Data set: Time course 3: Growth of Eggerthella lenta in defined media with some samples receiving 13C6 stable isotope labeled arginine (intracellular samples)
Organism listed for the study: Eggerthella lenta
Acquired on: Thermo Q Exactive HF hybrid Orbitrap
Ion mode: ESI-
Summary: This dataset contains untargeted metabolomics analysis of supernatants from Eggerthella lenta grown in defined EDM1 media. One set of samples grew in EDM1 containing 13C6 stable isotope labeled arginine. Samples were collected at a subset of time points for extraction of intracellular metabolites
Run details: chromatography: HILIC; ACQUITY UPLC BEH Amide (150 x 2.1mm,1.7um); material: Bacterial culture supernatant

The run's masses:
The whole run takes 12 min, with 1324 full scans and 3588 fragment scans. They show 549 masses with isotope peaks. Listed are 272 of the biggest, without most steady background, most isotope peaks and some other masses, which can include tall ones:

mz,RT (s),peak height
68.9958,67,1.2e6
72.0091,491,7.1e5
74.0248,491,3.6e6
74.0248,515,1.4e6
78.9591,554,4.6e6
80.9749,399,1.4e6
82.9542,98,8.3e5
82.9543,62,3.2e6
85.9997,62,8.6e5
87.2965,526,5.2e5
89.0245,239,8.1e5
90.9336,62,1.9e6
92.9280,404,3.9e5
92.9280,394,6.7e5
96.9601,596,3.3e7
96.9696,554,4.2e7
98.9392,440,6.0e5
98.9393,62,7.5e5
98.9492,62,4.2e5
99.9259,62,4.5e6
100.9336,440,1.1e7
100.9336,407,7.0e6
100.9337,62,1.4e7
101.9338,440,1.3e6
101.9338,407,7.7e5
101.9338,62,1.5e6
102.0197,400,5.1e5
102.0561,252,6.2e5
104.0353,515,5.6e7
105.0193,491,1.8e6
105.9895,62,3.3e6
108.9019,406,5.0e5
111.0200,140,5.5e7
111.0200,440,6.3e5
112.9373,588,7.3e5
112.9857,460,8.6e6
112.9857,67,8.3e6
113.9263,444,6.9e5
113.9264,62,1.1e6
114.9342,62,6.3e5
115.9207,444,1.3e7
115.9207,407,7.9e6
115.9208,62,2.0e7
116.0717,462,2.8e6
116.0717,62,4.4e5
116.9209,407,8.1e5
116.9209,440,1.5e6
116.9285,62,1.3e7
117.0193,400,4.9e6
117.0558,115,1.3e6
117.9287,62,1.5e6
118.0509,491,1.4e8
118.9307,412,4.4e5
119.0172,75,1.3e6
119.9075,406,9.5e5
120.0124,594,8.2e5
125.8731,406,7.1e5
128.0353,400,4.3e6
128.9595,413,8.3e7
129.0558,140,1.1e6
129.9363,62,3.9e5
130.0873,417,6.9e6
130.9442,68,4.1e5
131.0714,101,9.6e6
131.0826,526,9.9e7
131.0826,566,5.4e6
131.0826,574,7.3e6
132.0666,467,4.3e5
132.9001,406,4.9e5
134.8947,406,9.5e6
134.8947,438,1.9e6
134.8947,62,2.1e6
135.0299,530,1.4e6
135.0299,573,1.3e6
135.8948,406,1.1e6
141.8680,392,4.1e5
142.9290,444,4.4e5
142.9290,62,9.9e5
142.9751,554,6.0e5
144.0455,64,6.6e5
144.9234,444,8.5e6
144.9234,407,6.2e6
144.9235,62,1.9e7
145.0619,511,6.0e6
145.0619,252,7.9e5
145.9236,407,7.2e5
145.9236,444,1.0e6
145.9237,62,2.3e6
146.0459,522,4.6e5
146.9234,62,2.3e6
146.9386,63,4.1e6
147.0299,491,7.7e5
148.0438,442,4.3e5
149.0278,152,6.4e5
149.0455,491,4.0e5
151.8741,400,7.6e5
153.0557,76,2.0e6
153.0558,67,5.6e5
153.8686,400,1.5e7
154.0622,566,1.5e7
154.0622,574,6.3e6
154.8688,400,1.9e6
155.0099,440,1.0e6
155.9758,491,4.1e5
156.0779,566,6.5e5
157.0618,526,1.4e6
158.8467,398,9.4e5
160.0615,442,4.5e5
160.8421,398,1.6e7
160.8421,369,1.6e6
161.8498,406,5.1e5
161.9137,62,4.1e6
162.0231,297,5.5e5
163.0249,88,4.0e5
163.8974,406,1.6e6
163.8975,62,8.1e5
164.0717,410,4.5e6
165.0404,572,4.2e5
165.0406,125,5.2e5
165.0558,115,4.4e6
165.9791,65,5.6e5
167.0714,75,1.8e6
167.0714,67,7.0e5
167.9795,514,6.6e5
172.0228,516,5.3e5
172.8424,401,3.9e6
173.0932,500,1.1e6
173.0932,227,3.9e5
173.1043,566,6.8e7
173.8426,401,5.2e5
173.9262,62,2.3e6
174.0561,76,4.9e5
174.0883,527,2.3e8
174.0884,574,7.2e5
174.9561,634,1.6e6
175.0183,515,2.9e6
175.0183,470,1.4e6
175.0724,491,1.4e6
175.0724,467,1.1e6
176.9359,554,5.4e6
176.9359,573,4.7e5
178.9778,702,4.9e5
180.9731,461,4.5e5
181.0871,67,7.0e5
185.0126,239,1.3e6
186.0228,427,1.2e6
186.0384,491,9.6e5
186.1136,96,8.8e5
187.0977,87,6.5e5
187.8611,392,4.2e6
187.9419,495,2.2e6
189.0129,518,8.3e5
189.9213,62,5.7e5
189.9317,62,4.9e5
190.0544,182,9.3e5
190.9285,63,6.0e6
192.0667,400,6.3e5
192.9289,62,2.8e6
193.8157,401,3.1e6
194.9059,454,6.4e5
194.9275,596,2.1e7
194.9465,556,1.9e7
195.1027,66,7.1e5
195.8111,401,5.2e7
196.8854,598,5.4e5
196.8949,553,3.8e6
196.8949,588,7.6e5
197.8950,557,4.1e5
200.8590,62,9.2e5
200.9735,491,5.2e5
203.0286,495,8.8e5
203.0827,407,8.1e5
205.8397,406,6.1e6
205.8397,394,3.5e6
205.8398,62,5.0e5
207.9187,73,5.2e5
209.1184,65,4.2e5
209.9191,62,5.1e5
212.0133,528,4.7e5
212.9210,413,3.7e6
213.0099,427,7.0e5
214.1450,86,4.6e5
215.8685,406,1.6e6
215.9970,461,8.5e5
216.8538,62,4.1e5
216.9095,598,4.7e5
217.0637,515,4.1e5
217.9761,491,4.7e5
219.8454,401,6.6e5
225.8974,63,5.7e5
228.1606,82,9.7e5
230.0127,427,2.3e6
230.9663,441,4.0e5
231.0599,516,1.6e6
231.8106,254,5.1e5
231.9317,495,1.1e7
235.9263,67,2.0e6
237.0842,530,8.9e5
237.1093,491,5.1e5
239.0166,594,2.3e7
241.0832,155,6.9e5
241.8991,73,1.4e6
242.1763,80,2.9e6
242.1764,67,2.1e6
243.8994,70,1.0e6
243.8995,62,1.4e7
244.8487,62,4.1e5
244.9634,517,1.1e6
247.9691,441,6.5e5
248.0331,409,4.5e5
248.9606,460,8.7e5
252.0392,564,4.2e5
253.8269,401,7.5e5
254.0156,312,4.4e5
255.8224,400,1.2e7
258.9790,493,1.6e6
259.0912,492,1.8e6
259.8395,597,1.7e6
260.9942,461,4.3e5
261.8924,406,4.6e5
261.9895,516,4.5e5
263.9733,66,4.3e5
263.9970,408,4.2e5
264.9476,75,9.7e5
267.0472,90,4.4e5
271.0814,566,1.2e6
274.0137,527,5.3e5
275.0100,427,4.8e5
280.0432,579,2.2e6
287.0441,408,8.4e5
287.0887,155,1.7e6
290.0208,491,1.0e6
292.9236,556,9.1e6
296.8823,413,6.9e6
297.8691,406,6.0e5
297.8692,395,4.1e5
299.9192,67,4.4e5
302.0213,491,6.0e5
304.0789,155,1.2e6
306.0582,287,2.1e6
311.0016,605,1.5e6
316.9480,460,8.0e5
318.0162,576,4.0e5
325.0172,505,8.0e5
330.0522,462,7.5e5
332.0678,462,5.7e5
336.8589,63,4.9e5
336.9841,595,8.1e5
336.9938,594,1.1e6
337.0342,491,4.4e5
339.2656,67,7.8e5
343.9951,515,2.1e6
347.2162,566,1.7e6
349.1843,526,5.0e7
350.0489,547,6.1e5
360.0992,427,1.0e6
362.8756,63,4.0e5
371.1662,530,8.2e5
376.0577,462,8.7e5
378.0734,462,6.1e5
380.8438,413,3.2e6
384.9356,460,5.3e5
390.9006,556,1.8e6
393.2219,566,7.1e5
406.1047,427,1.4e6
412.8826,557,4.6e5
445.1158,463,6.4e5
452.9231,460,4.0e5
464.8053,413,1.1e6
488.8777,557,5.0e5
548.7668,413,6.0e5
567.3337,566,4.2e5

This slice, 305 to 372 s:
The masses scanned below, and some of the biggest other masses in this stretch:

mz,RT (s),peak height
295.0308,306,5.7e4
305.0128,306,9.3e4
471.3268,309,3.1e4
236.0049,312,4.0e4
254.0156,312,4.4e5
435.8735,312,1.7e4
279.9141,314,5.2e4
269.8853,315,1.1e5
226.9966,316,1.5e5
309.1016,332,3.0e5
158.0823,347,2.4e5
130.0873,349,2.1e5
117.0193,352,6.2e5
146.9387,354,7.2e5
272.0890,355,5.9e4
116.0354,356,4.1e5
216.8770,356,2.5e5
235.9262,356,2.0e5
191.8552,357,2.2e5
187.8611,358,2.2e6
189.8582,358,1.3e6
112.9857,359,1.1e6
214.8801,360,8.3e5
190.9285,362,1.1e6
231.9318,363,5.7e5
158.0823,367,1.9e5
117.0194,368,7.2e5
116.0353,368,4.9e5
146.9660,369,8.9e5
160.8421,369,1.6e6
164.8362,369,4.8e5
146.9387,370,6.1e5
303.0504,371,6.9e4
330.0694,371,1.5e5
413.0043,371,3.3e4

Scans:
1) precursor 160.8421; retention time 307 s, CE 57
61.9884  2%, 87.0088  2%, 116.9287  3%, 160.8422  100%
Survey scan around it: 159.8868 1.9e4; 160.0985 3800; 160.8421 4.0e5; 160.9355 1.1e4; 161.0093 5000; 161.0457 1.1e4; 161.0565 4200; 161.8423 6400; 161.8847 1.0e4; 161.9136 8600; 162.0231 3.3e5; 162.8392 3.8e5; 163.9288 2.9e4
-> Likely inorganic or metal-containing ion. A better scan would help confirm this. Estimated probability 0.78.

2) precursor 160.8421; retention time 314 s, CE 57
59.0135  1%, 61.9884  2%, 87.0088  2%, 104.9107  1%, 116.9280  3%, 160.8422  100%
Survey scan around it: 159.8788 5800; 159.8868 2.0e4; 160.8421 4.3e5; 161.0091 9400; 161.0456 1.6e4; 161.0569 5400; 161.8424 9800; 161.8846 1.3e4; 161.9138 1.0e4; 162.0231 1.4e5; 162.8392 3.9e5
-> Likely inorganic or metal-containing ion. A better scan would help confirm this. Estimated probability 0.78.

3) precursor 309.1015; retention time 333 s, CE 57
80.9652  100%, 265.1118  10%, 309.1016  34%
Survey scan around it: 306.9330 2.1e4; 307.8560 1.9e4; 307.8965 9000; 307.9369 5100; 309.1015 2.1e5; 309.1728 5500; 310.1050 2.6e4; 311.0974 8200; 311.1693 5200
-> Ion C12H21O7S-, likely [M-H]- of C12H22O7S; structure open. Estimated probability 0.99. Likely class: Fatty Acyls.
Peaks: m/z 309.1016 C12H21O7S- (precursor) | m/z 265.1118 C11H21O5S- loss of CO2 | m/z 80.9652 HO3S-

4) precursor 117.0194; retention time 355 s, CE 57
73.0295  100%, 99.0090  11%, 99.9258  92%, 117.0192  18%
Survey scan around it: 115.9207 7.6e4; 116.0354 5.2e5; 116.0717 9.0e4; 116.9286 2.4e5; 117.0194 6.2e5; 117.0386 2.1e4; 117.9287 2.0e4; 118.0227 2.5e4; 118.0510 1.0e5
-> [M-H]- of C4H6O4, probably Succinic acid, O=C(O)CCC(=O)O. Estimated probability 0.75.
Structure candidates for C4H6O4 [M-H]-, most likely first: Succinic acid, O=C(O)CCC(=O)O, p=75% | something else, p=25%
Peaks: m/z 117.0192 C4H5O4- (precursor) | m/z 99.0090 C4H3O3- loss of H2O | m/z 73.0295 C3H5O2- loss of CO2

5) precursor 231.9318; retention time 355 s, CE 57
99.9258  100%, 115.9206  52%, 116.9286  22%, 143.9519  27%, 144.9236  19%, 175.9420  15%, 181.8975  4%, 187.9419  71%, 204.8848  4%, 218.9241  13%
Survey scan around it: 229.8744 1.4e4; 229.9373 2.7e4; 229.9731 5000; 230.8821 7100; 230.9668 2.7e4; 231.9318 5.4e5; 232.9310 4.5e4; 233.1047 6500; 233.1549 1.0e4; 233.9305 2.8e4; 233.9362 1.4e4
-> Likely inorganic or metal-containing ion. Estimated probability 0.80.

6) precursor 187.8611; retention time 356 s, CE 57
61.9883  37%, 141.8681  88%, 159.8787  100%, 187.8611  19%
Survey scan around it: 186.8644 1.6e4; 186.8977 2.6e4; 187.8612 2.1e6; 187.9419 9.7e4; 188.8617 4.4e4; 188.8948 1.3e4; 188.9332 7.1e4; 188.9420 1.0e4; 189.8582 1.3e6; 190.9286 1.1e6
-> Likely inorganic or metal-containing ion. Estimated probability 0.80.

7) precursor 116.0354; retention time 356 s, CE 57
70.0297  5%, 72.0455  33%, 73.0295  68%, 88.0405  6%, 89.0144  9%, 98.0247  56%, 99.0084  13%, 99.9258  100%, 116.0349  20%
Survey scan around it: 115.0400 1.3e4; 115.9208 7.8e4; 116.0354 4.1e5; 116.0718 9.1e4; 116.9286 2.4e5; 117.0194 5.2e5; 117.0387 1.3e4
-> Ion formula C4H6NO3-; adduct and structure open. Estimated probability 1.00.
Peaks: m/z 116.0349 C4H6NO3- (precursor) | m/z 99.0084 C4H3O3- loss of NH3 | m/z 98.0247 C4H4NO2- loss of H2O | m/z 88.0405 C3H6NO2- loss of CO | m/z 73.0295 C3H5O2- loss of HNCO | m/z 72.0455 C3H6NO- loss of CO2 | m/z 70.0297 C3H4NO- loss of CH2O2

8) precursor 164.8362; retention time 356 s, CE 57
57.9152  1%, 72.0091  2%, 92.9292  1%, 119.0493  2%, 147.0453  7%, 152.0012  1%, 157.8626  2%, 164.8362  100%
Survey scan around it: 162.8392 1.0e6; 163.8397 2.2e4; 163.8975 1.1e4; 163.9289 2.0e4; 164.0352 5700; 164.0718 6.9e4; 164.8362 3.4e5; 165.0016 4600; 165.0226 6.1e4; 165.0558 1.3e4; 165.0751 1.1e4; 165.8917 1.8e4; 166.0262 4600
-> Likely inorganic or metal-containing ion. A better scan would help confirm this. Estimated probability 0.78.

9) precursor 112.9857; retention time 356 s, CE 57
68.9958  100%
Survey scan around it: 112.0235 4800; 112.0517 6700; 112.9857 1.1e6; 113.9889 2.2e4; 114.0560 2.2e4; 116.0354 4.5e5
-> [M-H]- of C2HF3O2, probably Trifluoroacetic acid, O=C(O)C(F)(F)F. Estimated probability 0.77. Likely class: Carboxylic acids and derivatives.
Structure candidates for C2HF3O2 [M-H]-, most likely first: Trifluoroacetic acid, O=C(O)C(F)(F)F, p=77% | something else, p=23%
Peaks: m/z 68.9958 CF3- loss of CO2

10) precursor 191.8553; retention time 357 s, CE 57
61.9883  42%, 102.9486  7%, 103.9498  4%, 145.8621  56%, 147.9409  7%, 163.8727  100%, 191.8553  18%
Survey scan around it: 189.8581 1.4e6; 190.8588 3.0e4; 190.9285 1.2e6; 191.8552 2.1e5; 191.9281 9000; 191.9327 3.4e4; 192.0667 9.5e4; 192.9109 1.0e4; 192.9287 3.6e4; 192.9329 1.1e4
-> Likely inorganic or metal-containing ion. Estimated probability 0.80.

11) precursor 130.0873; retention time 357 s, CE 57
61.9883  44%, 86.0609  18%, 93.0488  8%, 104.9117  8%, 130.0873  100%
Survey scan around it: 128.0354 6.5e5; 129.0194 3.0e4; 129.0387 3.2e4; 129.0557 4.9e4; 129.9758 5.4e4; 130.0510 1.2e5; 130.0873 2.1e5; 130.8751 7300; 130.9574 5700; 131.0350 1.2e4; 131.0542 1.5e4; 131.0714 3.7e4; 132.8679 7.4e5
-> Ion formula C6H12NO2-; adduct and structure open. A better scan would help confirm this.

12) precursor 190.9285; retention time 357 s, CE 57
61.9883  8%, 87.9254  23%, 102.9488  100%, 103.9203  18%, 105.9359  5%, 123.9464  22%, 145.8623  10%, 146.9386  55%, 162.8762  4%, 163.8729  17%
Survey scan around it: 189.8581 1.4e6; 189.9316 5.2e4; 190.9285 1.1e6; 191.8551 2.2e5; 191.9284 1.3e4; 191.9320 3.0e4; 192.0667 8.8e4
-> Likely inorganic or metal-containing ion. Estimated probability 0.80.

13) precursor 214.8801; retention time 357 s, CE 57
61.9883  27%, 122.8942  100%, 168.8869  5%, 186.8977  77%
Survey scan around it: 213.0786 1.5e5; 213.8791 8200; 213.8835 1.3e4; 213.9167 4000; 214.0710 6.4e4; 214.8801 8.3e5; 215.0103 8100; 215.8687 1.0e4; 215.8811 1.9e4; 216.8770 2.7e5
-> Likely inorganic or metal-containing ion. Estimated probability 0.80.

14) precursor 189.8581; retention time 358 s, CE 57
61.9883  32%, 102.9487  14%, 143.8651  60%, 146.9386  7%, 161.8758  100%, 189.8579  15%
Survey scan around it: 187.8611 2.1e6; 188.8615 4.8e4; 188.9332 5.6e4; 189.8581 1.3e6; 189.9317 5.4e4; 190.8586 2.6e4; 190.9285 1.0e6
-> Likely inorganic or metal-containing ion. Estimated probability 0.80.

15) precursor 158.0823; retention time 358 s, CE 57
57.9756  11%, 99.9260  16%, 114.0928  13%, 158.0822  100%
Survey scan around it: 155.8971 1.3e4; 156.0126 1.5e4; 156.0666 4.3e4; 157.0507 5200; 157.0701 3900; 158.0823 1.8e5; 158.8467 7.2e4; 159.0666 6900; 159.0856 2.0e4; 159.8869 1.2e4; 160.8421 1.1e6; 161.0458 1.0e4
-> Ion C7H12NO3-, likely [M-H]- of C7H13NO3; structure open.

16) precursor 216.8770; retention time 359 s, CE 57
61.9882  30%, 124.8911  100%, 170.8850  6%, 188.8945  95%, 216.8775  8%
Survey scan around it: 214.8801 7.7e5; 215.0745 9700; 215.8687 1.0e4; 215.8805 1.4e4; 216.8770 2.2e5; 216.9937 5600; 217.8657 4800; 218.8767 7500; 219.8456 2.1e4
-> Likely inorganic or metal-containing ion. Estimated probability 0.80.

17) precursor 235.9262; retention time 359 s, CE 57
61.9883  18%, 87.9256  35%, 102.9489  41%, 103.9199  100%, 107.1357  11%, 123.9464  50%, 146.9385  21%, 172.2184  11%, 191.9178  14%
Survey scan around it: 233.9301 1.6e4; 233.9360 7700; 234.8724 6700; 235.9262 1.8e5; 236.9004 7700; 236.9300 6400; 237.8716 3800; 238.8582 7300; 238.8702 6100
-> Likely inorganic or metal-containing ion. Estimated probability 0.80.

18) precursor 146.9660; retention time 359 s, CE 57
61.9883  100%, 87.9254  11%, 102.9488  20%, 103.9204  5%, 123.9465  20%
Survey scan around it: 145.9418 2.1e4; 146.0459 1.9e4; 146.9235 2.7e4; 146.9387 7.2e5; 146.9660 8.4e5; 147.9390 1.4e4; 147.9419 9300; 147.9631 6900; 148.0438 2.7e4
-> Likely inorganic or metal-containing ion. A better scan would help confirm this. Estimated probability 0.78.

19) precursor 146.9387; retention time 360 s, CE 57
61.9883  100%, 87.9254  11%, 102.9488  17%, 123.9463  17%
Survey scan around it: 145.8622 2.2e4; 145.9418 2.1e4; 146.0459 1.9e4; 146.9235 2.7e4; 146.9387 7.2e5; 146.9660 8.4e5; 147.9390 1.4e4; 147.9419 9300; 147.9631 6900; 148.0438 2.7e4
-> Likely inorganic or metal-containing ion. Estimated probability 0.80. The spectrum may be mixed.

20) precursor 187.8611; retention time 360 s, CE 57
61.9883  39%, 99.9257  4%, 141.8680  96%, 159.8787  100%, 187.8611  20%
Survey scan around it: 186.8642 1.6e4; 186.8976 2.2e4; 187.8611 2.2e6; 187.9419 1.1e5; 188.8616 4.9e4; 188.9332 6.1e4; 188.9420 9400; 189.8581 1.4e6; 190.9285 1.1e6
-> Likely inorganic or metal-containing ion. Estimated probability 0.80.

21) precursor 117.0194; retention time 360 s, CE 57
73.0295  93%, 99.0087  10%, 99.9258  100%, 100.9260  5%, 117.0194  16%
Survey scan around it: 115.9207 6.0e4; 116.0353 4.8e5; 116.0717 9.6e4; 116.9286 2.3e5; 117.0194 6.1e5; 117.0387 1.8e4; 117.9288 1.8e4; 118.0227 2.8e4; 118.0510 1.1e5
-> [M-H]- of C4H6O4, probably Succinic acid, O=C(O)CCC(=O)O. Estimated probability 0.75.
Structure candidates for C4H6O4 [M-H]-, most likely first: Succinic acid, O=C(O)CCC(=O)O, p=75% | something else, p=25%
Peaks: m/z 117.0194 C4H5O4- (precursor) | m/z 99.0087 C4H3O3- loss of H2O | m/z 73.0295 C3H5O2- loss of CO2

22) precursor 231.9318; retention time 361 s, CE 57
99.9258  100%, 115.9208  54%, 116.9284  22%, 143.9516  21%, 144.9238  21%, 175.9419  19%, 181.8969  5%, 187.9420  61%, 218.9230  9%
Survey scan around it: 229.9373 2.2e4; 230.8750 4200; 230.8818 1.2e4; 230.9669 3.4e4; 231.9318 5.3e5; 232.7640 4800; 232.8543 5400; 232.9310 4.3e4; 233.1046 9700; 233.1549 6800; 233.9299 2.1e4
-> Likely inorganic or metal-containing ion. Estimated probability 0.80.

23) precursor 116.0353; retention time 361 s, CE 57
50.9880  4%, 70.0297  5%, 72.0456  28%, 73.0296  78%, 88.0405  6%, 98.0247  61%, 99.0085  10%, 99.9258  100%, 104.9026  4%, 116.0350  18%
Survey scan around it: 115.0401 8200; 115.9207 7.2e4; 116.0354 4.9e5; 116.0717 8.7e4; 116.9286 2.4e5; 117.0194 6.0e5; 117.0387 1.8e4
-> Ion formula C4H6NO3-; adduct and structure open. Estimated probability 1.00.
Peaks: m/z 116.0350 C4H6NO3- (precursor) | m/z 99.0085 C4H3O3- loss of NH3 | m/z 98.0247 C4H4NO2- loss of H2O | m/z 88.0405 C3H6NO2- loss of CO | m/z 73.0296 C3H5O2- loss of HNCO | m/z 72.0456 C3H6NO- loss of CO2 | m/z 70.0297 C3H4NO- loss of CH2O2

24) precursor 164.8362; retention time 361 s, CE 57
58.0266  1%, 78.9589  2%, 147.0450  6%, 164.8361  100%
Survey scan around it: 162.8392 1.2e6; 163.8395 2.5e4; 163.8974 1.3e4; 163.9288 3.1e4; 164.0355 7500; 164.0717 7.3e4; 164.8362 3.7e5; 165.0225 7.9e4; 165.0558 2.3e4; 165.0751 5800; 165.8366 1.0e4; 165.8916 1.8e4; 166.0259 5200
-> Likely inorganic or metal-containing ion. A better scan would help confirm this. Estimated probability 0.78.

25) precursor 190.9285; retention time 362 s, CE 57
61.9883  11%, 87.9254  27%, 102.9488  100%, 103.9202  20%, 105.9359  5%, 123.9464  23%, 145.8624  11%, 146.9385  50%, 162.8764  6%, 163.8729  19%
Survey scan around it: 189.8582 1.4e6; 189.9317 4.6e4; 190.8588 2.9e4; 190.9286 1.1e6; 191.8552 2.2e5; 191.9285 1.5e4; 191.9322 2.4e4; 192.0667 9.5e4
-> Likely inorganic or metal-containing ion. Estimated probability 0.80.

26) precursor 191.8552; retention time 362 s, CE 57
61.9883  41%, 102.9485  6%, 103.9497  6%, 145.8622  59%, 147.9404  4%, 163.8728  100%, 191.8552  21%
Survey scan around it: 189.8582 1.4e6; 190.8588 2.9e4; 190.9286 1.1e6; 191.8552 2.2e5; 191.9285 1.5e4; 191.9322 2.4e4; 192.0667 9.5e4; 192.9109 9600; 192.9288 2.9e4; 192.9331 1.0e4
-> Likely inorganic or metal-containing ion. Estimated probability 0.80.

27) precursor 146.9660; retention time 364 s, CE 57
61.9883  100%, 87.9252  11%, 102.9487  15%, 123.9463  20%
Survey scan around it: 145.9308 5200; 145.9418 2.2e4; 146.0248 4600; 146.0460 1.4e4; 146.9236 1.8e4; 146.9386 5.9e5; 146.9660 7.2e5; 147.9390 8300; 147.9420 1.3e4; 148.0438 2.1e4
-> Likely inorganic or metal-containing ion. A better scan would help confirm this. Estimated probability 0.78.

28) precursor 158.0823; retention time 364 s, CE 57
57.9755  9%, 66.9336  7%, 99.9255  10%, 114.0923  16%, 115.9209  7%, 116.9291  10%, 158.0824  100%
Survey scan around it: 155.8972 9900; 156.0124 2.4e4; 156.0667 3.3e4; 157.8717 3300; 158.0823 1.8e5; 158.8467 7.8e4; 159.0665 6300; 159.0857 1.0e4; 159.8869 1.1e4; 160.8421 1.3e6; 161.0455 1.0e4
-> Ion C7H12NO3-, likely [M-H]- of C7H13NO3; structure open.

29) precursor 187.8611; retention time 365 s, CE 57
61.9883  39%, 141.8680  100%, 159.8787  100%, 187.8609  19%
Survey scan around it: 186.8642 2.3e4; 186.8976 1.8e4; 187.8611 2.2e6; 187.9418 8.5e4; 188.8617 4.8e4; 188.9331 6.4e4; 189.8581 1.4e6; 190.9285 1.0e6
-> Likely inorganic or metal-containing ion. Estimated probability 0.80.

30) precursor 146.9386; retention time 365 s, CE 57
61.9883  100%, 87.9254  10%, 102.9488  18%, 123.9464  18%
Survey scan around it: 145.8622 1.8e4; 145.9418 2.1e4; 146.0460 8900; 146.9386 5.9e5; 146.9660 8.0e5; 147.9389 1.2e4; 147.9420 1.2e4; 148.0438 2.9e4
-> Likely inorganic or metal-containing ion. Estimated probability 0.80. The spectrum may be mixed.

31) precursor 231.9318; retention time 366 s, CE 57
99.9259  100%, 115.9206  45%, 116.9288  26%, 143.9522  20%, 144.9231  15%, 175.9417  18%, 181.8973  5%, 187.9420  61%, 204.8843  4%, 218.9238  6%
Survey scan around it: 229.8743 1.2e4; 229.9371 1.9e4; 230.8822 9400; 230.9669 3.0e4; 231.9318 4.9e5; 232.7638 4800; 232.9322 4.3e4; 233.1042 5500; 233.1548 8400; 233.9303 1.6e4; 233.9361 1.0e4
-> Likely inorganic or metal-containing ion. Estimated probability 0.80.

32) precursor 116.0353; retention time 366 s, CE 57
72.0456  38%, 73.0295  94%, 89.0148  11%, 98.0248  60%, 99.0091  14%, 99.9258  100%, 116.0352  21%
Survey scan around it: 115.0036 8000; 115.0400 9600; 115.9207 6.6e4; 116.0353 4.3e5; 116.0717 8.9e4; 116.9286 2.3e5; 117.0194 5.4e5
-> Ion formula C4H6NO3-; adduct and structure open. Estimated probability 1.00.
Peaks: m/z 116.0352 C4H6NO3- (precursor) | m/z 99.0091 C4H3O3- loss of NH3 | m/z 98.0248 C4H4NO2- loss of H2O | m/z 73.0295 C3H5O2- loss of HNCO | m/z 72.0456 C3H6NO- loss of CO2

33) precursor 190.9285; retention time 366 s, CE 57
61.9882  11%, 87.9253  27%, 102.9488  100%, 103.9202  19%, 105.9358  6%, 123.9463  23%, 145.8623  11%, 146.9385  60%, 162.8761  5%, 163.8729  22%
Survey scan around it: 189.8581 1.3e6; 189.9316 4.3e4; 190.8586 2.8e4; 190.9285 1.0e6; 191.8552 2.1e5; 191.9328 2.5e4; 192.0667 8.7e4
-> Likely inorganic or metal-containing ion. Estimated probability 0.80.

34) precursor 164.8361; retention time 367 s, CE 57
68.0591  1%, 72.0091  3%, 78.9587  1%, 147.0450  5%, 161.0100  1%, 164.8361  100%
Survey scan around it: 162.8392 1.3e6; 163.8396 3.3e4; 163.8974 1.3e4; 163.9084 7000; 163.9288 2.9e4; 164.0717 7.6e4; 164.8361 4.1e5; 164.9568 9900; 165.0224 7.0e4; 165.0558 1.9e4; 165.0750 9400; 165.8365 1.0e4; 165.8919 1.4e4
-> Likely inorganic or metal-containing ion. A better scan would help confirm this. Estimated probability 0.78.

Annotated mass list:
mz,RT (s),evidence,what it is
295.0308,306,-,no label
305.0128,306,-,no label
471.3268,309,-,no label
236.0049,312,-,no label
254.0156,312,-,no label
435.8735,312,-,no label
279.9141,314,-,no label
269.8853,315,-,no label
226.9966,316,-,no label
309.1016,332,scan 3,probably C12H22O7S [M-H]-
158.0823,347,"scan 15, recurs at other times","probably C7H13NO3 [M-H]- (perhaps background, or a peak's tail)"
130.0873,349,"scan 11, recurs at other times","probably C6H12NO2- (perhaps background, or a peak's tail)"
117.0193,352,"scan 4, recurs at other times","likely Succinic acid, C4H6O4 [M-H]- (perhaps background, or a peak's tail)"
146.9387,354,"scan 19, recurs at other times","probably an inorganic or metal-containing ion (perhaps background, or a peak's tail)"
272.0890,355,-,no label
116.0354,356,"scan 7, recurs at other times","C4H6NO3- (perhaps background, or a peak's tail)"
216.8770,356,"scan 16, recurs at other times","probably an inorganic or metal-containing ion (perhaps background, or a peak's tail)"
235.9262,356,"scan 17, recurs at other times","probably an inorganic or metal-containing ion (perhaps background, or a peak's tail)"
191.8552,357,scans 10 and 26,probably an inorganic or metal-containing ion
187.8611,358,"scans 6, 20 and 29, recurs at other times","probably an inorganic or metal-containing ion (perhaps background, or a peak's tail)"
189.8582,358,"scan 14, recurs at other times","probably an inorganic or metal-containing ion (perhaps background, or a peak's tail)"
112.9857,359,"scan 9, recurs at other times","likely Trifluoroacetic acid, C2HF3O2 [M-H]-, usually a lab contaminant (perhaps background, or a peak's tail)"
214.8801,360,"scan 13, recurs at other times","probably an inorganic or metal-containing ion (perhaps background, or a peak's tail)"
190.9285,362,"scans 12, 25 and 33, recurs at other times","probably an inorganic or metal-containing ion (perhaps background, or a peak's tail)"
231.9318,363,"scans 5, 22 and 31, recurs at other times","probably an inorganic or metal-containing ion (perhaps background, or a peak's tail)"
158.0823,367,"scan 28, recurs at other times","probably C7H13NO3 [M-H]- (perhaps background, or a peak's tail)"
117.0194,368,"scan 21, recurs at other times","likely Succinic acid, C4H6O4 [M-H]- (perhaps background, or a peak's tail)"
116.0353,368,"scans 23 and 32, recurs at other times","C4H6NO3- (perhaps background, or a peak's tail)"
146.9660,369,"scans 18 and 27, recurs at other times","probably an inorganic or metal-containing ion (perhaps background, or a peak's tail)"
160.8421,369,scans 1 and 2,probably an inorganic or metal-containing ion
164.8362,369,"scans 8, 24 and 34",probably an inorganic or metal-containing ion
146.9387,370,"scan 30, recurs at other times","probably an inorganic or metal-containing ion (perhaps background, or a peak's tail)"
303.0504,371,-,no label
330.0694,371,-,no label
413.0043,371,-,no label